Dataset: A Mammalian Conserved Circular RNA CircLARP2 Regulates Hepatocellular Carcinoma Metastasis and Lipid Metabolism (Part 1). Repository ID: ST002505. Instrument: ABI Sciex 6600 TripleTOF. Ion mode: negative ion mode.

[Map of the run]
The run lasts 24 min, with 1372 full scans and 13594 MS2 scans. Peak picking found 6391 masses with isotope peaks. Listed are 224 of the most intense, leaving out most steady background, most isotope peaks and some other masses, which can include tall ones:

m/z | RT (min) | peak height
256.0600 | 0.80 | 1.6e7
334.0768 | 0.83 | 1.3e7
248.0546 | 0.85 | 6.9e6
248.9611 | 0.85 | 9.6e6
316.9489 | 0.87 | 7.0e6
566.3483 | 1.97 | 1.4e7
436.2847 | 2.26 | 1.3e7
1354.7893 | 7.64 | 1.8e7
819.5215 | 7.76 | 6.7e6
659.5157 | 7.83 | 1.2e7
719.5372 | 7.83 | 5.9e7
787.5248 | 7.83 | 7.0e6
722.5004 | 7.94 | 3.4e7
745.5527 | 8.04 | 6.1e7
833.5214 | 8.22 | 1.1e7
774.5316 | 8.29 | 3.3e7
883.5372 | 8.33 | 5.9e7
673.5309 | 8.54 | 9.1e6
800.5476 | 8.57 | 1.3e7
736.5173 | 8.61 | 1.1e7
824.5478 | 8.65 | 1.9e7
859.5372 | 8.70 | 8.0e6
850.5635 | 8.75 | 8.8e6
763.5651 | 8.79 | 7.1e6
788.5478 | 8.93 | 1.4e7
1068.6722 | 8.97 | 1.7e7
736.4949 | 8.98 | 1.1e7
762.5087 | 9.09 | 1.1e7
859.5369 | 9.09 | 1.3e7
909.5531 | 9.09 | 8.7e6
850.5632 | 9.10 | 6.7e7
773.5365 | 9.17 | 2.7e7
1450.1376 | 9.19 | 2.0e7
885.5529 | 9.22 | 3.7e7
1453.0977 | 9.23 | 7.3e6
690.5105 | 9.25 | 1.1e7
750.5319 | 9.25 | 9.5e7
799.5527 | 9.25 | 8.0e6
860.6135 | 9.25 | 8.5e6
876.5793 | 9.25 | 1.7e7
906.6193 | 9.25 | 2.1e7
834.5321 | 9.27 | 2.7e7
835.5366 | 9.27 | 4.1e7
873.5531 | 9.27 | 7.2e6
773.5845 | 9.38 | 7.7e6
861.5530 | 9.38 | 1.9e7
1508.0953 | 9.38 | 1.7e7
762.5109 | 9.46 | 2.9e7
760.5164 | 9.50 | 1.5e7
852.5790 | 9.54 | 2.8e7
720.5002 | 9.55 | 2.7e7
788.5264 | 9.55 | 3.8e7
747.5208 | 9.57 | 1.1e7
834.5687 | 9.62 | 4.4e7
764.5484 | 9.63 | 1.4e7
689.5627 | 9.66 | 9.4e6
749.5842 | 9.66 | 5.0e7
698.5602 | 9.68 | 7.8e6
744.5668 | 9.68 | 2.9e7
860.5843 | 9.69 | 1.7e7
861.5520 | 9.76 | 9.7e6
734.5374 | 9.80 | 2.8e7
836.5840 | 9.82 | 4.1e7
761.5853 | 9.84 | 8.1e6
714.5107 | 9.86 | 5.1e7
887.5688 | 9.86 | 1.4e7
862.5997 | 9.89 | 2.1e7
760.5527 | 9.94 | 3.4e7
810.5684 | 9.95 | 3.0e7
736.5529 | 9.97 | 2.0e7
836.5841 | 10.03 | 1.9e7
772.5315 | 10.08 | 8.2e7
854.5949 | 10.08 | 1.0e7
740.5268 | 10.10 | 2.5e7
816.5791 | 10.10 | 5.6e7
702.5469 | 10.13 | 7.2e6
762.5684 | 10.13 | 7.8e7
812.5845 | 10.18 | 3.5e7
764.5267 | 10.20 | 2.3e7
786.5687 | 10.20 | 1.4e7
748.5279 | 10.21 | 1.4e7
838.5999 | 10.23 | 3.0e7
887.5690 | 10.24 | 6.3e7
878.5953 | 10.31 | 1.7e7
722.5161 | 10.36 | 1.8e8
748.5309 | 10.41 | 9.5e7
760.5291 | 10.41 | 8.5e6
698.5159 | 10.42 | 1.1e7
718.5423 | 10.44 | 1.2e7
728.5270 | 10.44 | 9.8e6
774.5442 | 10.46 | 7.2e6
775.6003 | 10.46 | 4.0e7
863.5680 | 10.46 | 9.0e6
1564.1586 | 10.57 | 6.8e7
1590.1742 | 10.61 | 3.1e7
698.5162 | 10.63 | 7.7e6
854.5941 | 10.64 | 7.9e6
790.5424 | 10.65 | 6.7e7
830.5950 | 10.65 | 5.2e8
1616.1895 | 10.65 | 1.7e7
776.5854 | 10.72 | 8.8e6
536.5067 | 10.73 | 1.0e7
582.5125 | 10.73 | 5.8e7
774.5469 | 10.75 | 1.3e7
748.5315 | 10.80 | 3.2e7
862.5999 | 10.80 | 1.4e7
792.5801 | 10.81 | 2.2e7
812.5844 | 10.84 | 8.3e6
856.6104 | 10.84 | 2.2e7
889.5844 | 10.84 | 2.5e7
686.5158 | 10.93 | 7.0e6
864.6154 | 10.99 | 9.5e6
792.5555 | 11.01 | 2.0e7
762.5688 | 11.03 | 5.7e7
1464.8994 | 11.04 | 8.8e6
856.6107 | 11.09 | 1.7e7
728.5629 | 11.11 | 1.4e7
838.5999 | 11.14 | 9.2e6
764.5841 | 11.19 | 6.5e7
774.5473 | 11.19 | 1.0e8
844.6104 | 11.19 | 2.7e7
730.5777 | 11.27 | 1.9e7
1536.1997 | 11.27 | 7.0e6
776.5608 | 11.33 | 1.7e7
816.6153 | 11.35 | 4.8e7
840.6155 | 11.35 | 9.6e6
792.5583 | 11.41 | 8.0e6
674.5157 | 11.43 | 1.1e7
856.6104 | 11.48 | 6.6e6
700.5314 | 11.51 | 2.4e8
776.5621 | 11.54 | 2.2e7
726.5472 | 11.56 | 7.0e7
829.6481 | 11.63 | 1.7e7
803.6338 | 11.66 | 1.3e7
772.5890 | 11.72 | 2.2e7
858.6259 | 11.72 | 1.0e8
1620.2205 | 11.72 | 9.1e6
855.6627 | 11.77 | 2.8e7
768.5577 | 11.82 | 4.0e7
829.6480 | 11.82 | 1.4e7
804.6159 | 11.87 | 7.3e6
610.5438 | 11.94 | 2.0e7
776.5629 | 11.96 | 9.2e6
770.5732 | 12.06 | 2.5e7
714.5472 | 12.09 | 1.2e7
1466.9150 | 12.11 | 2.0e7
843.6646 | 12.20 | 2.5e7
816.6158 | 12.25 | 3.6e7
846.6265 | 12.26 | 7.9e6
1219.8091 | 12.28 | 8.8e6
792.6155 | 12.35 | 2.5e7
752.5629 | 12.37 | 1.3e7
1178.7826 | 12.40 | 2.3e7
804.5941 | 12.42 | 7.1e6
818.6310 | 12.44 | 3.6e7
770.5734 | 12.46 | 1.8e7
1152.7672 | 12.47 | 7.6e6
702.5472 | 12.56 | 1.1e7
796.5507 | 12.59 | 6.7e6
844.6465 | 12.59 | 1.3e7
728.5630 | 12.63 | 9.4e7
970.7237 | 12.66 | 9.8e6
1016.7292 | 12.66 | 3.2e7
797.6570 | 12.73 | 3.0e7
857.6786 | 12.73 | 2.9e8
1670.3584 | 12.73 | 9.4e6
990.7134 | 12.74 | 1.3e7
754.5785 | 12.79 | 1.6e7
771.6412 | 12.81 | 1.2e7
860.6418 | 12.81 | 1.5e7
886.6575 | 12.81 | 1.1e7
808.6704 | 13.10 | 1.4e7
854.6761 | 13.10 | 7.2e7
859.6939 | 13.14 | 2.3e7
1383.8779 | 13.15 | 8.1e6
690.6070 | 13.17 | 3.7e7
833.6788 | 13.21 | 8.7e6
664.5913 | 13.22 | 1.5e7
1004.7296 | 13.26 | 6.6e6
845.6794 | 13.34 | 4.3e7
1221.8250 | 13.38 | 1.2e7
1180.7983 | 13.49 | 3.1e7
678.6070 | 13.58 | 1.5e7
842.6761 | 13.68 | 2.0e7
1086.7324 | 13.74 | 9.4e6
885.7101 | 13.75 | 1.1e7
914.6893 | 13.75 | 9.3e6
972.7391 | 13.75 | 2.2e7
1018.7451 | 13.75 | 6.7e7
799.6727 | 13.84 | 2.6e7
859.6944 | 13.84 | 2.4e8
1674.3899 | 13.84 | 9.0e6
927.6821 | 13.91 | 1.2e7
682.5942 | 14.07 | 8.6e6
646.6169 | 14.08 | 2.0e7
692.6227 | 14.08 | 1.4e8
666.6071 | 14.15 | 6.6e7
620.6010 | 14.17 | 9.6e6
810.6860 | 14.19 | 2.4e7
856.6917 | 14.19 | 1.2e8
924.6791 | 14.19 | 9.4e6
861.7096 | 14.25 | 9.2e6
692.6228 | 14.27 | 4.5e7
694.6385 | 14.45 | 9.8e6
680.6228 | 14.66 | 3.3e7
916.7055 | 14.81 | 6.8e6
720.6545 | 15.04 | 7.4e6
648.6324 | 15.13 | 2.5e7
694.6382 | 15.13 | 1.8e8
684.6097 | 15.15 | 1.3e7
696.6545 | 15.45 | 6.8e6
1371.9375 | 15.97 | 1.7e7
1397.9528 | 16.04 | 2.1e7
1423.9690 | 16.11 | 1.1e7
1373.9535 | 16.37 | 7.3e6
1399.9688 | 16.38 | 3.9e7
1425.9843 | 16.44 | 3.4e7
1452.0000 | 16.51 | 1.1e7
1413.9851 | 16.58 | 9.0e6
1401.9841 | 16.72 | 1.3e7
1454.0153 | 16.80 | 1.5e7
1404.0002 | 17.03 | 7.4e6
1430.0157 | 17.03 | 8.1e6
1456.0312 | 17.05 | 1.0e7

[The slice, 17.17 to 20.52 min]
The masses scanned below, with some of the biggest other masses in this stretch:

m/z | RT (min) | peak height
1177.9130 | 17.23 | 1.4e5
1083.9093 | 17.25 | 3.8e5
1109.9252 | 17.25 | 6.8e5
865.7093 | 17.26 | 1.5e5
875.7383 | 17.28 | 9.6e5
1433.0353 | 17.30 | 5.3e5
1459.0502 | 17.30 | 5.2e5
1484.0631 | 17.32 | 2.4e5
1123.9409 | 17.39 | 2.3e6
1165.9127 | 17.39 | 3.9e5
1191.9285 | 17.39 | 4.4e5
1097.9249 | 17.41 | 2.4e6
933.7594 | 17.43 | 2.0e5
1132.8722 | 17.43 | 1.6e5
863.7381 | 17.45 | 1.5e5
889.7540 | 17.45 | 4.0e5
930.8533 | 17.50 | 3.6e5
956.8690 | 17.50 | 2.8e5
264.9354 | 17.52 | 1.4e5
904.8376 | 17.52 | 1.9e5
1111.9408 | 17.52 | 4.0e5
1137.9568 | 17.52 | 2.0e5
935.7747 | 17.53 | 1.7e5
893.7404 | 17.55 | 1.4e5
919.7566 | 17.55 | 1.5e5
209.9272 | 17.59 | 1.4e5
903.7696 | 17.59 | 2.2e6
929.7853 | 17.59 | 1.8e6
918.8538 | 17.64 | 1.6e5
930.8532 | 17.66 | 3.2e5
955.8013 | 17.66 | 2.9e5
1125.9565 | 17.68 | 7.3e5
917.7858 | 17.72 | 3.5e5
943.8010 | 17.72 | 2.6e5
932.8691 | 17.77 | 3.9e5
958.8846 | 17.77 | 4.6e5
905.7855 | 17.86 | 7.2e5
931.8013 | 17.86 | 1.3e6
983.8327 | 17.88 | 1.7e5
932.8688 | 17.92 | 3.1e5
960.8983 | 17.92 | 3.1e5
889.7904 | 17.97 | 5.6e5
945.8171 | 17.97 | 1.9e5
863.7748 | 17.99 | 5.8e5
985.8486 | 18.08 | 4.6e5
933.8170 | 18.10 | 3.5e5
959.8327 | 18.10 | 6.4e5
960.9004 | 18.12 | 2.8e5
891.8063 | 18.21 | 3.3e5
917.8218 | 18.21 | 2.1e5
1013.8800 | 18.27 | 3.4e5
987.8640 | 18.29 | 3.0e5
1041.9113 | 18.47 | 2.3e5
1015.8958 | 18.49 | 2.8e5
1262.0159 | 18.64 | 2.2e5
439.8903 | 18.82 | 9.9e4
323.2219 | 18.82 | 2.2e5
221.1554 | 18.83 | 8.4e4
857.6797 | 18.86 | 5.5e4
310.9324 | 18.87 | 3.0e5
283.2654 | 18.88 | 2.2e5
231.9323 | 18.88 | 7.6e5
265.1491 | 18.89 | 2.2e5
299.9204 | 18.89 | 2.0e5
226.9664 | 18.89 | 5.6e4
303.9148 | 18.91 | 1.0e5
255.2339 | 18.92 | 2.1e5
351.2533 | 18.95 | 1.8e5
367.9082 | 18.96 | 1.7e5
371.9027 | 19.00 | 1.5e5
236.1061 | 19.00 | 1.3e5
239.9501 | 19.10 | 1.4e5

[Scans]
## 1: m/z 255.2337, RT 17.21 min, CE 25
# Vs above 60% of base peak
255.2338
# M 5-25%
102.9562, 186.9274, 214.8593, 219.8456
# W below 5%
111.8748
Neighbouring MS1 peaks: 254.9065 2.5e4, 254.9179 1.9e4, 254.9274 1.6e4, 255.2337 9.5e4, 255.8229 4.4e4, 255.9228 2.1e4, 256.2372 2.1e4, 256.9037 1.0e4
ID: Ion formula probably C16H31O2-. May be an in-source fragment.

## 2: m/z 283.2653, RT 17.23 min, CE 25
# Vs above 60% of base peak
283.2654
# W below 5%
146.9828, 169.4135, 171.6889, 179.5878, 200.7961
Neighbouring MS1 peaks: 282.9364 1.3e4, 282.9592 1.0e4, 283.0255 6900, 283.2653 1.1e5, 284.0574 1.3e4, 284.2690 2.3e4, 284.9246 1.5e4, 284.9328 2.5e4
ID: Ion formula probably C18H35O2-. A better scan would help confirm this.

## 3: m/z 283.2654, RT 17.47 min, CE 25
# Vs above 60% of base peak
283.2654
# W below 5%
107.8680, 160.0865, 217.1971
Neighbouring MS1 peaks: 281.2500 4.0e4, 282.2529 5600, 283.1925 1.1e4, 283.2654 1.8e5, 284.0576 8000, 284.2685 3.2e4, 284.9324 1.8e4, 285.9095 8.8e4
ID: Ion formula C18H35O2-; adduct and structure open.

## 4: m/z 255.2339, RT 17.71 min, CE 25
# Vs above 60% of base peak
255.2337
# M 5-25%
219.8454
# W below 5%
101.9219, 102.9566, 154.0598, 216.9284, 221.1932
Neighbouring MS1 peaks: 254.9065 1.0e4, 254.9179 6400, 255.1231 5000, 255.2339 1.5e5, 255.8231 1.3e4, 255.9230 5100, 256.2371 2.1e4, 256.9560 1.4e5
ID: Ion formula probably C16H31O2-.

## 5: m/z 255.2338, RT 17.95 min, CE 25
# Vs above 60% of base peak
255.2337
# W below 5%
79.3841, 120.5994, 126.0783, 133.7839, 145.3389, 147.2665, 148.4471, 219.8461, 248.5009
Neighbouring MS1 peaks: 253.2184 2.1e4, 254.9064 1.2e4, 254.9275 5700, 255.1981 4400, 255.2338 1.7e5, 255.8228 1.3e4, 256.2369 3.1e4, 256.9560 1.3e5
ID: Ion formula probably C16H31O2-. A better scan would help confirm this.

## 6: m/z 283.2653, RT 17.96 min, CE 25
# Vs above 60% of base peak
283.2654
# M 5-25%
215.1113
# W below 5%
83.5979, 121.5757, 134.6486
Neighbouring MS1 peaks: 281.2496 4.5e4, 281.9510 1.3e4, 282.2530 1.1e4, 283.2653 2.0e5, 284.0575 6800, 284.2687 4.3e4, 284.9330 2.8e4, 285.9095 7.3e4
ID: Ion formula probably C18H35O2-. A better scan would help confirm this.

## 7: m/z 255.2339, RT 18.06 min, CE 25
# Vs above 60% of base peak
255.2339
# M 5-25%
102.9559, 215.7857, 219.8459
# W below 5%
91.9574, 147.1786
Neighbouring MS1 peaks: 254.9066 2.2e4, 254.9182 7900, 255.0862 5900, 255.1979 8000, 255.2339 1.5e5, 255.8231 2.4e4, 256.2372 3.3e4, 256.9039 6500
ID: Ion formula probably C16H31O2-.

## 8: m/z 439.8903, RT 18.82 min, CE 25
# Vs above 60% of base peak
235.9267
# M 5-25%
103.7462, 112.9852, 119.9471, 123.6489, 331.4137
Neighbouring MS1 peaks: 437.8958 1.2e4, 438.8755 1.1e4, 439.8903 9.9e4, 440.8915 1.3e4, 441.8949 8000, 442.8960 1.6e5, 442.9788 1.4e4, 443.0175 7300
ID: Likely inorganic or metal-containing ion. A better scan would help confirm this. Confidence 0.78.

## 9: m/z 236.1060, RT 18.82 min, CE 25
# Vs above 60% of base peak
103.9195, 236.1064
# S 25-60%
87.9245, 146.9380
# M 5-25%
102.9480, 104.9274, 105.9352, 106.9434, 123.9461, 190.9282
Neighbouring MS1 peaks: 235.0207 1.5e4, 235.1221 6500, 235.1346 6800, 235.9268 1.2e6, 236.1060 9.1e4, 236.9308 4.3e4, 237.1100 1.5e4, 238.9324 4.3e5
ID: Likely inorganic or metal-containing ion. Confidence 0.80. The spectrum may be mixed.

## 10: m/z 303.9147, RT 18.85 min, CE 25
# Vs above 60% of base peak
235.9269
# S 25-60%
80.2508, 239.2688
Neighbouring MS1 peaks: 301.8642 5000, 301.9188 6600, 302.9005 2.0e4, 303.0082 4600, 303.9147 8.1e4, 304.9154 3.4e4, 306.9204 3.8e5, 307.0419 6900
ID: Likely inorganic or metal-containing ion. A better scan would help confirm this. Confidence 0.78.

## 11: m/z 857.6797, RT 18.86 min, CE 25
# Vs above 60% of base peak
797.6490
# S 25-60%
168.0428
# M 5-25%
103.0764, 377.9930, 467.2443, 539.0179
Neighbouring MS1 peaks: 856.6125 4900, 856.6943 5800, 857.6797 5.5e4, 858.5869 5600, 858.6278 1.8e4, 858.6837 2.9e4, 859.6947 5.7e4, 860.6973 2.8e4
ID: Ion formula C48H94N2O8P-; adduct and structure open. A better scan would help confirm this.

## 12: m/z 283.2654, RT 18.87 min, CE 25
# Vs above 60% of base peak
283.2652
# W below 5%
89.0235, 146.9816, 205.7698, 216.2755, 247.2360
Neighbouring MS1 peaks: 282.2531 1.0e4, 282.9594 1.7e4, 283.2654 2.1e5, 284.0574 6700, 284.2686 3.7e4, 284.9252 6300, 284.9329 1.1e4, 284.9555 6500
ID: Ion formula probably C18H35O2-.

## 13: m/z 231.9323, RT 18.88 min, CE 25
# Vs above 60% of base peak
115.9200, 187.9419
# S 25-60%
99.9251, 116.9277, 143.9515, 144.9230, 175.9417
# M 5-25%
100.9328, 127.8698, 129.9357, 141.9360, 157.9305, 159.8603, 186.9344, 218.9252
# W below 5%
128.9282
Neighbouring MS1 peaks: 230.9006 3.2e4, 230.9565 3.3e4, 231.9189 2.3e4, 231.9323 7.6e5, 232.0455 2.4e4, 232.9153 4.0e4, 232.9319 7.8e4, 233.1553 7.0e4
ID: Likely inorganic or metal-containing ion. Confidence 0.80.

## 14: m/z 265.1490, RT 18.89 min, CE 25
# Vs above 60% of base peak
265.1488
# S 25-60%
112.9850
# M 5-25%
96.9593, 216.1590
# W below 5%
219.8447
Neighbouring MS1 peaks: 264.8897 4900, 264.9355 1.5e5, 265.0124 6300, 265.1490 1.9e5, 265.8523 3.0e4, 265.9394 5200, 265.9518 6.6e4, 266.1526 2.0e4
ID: Ion formula probably C12H25O4S-.

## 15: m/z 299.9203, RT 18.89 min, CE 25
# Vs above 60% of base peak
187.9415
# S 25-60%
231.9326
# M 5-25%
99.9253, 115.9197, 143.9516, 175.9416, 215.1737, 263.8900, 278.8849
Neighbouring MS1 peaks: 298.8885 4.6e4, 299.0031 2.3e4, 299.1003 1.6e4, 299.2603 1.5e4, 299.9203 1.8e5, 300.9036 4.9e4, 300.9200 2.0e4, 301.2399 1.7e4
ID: Likely inorganic or metal-containing ion. Confidence 0.80.

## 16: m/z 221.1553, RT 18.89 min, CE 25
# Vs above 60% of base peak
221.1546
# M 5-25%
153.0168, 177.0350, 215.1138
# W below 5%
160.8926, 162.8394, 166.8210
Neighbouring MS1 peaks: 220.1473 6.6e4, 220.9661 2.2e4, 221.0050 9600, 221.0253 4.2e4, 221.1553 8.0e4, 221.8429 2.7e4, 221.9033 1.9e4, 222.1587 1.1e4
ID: Ion formula C14H21O2-; adduct and structure open. May be an in-source fragment. The spectrum may be mixed.

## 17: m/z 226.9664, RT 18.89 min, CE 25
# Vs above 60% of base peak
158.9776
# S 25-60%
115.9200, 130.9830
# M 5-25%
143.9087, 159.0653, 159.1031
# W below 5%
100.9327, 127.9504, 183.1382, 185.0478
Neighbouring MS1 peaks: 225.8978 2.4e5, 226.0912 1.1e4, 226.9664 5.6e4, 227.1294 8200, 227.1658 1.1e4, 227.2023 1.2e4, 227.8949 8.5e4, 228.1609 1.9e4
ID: Likely inorganic or metal-containing ion. Confidence 0.80.

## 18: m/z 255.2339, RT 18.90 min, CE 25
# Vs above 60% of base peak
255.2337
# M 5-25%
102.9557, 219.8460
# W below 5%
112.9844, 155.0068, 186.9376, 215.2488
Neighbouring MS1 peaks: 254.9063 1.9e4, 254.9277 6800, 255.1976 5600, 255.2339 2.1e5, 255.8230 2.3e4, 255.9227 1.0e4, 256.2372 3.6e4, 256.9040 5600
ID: Ion formula probably C16H31O2-. A better scan would help confirm this.

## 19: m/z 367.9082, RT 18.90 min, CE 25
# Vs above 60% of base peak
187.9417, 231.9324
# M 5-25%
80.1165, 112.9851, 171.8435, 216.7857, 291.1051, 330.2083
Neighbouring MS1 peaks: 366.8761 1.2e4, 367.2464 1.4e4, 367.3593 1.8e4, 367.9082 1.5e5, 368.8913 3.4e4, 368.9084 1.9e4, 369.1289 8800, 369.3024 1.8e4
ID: Likely inorganic or metal-containing ion. Confidence 0.80.

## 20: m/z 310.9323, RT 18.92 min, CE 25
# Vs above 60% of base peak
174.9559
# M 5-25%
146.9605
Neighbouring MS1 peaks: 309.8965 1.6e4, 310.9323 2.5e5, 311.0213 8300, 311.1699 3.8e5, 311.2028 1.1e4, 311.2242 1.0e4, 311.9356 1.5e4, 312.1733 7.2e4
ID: Likely inorganic or metal-containing ion. Confidence 0.80. The spectrum may be mixed.

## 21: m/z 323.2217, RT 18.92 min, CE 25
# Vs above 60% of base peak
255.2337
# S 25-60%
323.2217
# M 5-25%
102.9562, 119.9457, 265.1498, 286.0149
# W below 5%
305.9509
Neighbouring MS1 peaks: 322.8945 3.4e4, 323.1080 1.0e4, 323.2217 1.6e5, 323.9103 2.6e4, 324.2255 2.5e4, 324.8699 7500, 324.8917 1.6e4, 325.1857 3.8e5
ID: Ion formula probably C17H32NaO4-. Another ion of the same compound would help confirm this. Confidence 0.84.
Annotated peaks:
  323.2217 C17H32NaO4- (precursor)
  255.2337 C16H31O2- (CHNaO2 lost)

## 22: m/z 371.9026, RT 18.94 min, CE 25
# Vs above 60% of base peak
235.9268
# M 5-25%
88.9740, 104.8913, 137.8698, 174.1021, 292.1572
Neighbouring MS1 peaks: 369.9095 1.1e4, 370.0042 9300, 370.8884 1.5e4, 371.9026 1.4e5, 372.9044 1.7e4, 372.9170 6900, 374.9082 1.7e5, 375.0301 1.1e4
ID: Likely inorganic or metal-containing ion. Confidence 0.65.

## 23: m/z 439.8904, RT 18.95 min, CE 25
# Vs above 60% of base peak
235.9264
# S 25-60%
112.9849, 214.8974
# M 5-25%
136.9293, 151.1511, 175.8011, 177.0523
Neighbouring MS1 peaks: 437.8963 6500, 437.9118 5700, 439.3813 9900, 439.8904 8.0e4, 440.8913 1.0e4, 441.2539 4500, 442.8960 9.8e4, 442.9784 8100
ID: Likely inorganic or metal-containing ion. Confidence 0.80.

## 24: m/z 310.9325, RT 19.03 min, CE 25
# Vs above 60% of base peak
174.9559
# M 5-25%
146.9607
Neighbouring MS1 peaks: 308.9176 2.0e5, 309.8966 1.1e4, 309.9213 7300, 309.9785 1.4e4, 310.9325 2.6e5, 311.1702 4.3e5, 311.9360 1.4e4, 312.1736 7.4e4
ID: Likely inorganic or metal-containing ion. Confidence 0.80. The spectrum may be mixed.

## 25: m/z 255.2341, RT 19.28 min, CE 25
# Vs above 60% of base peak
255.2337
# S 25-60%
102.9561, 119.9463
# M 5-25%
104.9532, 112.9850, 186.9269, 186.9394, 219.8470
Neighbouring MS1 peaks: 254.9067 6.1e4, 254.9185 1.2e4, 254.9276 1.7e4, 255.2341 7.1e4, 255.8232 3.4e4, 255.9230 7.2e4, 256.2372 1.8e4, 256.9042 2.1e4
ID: Ion formula C16H31O2-; adduct and structure open. Some main peaks are unassigned, so the spectrum may be mixed. The spectrum may be mixed.

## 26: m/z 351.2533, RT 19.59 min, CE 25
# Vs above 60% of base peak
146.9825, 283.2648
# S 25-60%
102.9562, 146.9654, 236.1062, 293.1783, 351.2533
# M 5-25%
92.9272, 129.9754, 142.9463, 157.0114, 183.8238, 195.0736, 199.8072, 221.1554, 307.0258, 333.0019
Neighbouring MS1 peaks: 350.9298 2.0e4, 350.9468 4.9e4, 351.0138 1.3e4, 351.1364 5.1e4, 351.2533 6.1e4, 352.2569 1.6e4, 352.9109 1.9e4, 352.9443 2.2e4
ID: Ion formula probably C19H36NaO4-. Another ion of the same compound would help confirm this. Some main peaks are unassigned, so the spectrum may be mixed. The spectrum may be mixed.

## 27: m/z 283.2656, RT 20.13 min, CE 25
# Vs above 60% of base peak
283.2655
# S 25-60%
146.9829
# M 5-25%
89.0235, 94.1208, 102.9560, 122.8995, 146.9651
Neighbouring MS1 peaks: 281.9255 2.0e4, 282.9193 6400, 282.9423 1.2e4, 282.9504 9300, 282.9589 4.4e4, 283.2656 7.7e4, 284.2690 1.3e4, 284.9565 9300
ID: Ion formula probably C18H35O2-.

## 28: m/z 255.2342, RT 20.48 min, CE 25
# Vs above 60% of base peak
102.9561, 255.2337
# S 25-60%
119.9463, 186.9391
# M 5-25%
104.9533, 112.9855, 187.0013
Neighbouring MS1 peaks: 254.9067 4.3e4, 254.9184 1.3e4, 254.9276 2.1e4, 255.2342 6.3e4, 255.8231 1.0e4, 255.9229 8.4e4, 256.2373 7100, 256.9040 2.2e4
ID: Ion formula C16H31O2-; adduct and structure open. Some main peaks are unassigned, so the spectrum may be mixed. The spectrum may be mixed.

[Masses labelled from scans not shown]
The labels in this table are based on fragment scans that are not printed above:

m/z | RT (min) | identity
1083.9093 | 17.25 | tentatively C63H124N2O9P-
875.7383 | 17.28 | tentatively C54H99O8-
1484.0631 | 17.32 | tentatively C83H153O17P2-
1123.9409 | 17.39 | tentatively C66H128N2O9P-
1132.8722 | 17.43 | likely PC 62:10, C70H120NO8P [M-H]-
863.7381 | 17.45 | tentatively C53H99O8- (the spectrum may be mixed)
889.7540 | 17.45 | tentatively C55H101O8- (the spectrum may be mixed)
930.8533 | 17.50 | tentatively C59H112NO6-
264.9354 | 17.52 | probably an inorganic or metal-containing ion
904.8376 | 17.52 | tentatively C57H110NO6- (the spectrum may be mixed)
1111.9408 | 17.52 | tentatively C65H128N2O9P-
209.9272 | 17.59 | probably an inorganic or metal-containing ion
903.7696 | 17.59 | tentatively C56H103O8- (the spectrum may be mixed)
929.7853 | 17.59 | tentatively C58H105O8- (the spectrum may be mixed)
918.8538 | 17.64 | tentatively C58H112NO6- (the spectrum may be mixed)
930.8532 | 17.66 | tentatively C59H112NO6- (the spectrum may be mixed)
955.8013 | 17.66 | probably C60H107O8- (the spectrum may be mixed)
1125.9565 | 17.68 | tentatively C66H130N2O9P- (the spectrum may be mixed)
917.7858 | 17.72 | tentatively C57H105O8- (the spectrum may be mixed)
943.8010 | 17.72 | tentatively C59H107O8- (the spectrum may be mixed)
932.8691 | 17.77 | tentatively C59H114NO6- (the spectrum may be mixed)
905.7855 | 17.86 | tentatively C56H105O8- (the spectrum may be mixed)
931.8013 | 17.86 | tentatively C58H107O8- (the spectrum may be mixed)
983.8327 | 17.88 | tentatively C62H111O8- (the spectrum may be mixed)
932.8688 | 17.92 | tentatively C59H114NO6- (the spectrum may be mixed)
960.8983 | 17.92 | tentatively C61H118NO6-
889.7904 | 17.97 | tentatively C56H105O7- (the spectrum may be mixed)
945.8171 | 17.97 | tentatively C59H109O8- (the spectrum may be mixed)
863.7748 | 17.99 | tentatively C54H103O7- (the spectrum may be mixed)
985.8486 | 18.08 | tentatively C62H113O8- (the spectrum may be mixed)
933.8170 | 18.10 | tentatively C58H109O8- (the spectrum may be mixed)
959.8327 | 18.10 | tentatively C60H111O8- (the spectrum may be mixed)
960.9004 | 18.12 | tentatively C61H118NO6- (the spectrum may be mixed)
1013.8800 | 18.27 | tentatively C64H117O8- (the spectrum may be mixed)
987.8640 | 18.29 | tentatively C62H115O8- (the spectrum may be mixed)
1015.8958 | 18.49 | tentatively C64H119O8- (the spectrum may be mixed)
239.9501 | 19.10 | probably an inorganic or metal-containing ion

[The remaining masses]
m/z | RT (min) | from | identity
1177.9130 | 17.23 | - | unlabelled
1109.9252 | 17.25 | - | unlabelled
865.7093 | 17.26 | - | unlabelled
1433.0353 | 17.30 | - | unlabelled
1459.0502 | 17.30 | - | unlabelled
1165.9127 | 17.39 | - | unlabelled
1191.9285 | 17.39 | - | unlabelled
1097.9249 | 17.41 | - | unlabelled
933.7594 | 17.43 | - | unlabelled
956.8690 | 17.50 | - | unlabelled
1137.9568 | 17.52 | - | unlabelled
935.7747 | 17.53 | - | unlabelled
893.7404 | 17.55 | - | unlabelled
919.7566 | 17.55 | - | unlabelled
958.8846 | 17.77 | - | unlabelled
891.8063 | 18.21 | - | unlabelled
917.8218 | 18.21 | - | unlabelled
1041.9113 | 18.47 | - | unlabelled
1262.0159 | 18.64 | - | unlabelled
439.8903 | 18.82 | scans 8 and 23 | probably an inorganic or metal-containing ion
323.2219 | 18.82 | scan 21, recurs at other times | tentatively C17H32NaO4- (perhaps background, or a peak's tail)
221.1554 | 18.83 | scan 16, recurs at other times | probably C14H21O2- (the spectrum may be mixed) (perhaps background, or a peak's tail)
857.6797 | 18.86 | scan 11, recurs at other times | probably C48H94N2O8P- (perhaps background, or a peak's tail)
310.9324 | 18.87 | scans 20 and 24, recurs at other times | probably an inorganic or metal-containing ion (perhaps background, or a peak's tail)
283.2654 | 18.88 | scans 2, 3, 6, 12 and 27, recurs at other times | tentatively C18H35O2- (perhaps background, or a peak's tail)
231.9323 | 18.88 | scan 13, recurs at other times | probably an inorganic or metal-containing ion (perhaps background, or a peak's tail)
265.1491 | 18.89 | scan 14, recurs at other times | tentatively C12H25O4S- (perhaps background, or a peak's tail)
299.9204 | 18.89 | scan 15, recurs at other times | probably an inorganic or metal-containing ion (perhaps background, or a peak's tail)
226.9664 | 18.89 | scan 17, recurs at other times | probably an inorganic or metal-containing ion (perhaps background, or a peak's tail)
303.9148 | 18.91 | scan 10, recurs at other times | probably an inorganic or metal-containing ion (perhaps background, or a peak's tail)
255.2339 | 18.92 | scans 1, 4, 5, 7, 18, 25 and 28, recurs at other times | tentatively C16H31O2- (perhaps background, or a peak's tail)
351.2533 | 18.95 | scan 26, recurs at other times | tentatively C19H36NaO4- (the spectrum may be mixed) (perhaps background, or a peak's tail)
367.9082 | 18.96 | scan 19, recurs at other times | probably an inorganic or metal-containing ion (perhaps background, or a peak's tail)
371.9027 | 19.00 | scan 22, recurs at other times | probably an inorganic or metal-containing ion (perhaps background, or a peak's tail)
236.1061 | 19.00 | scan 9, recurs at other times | probably an inorganic or metal-containing ion (perhaps background, or a peak's tail)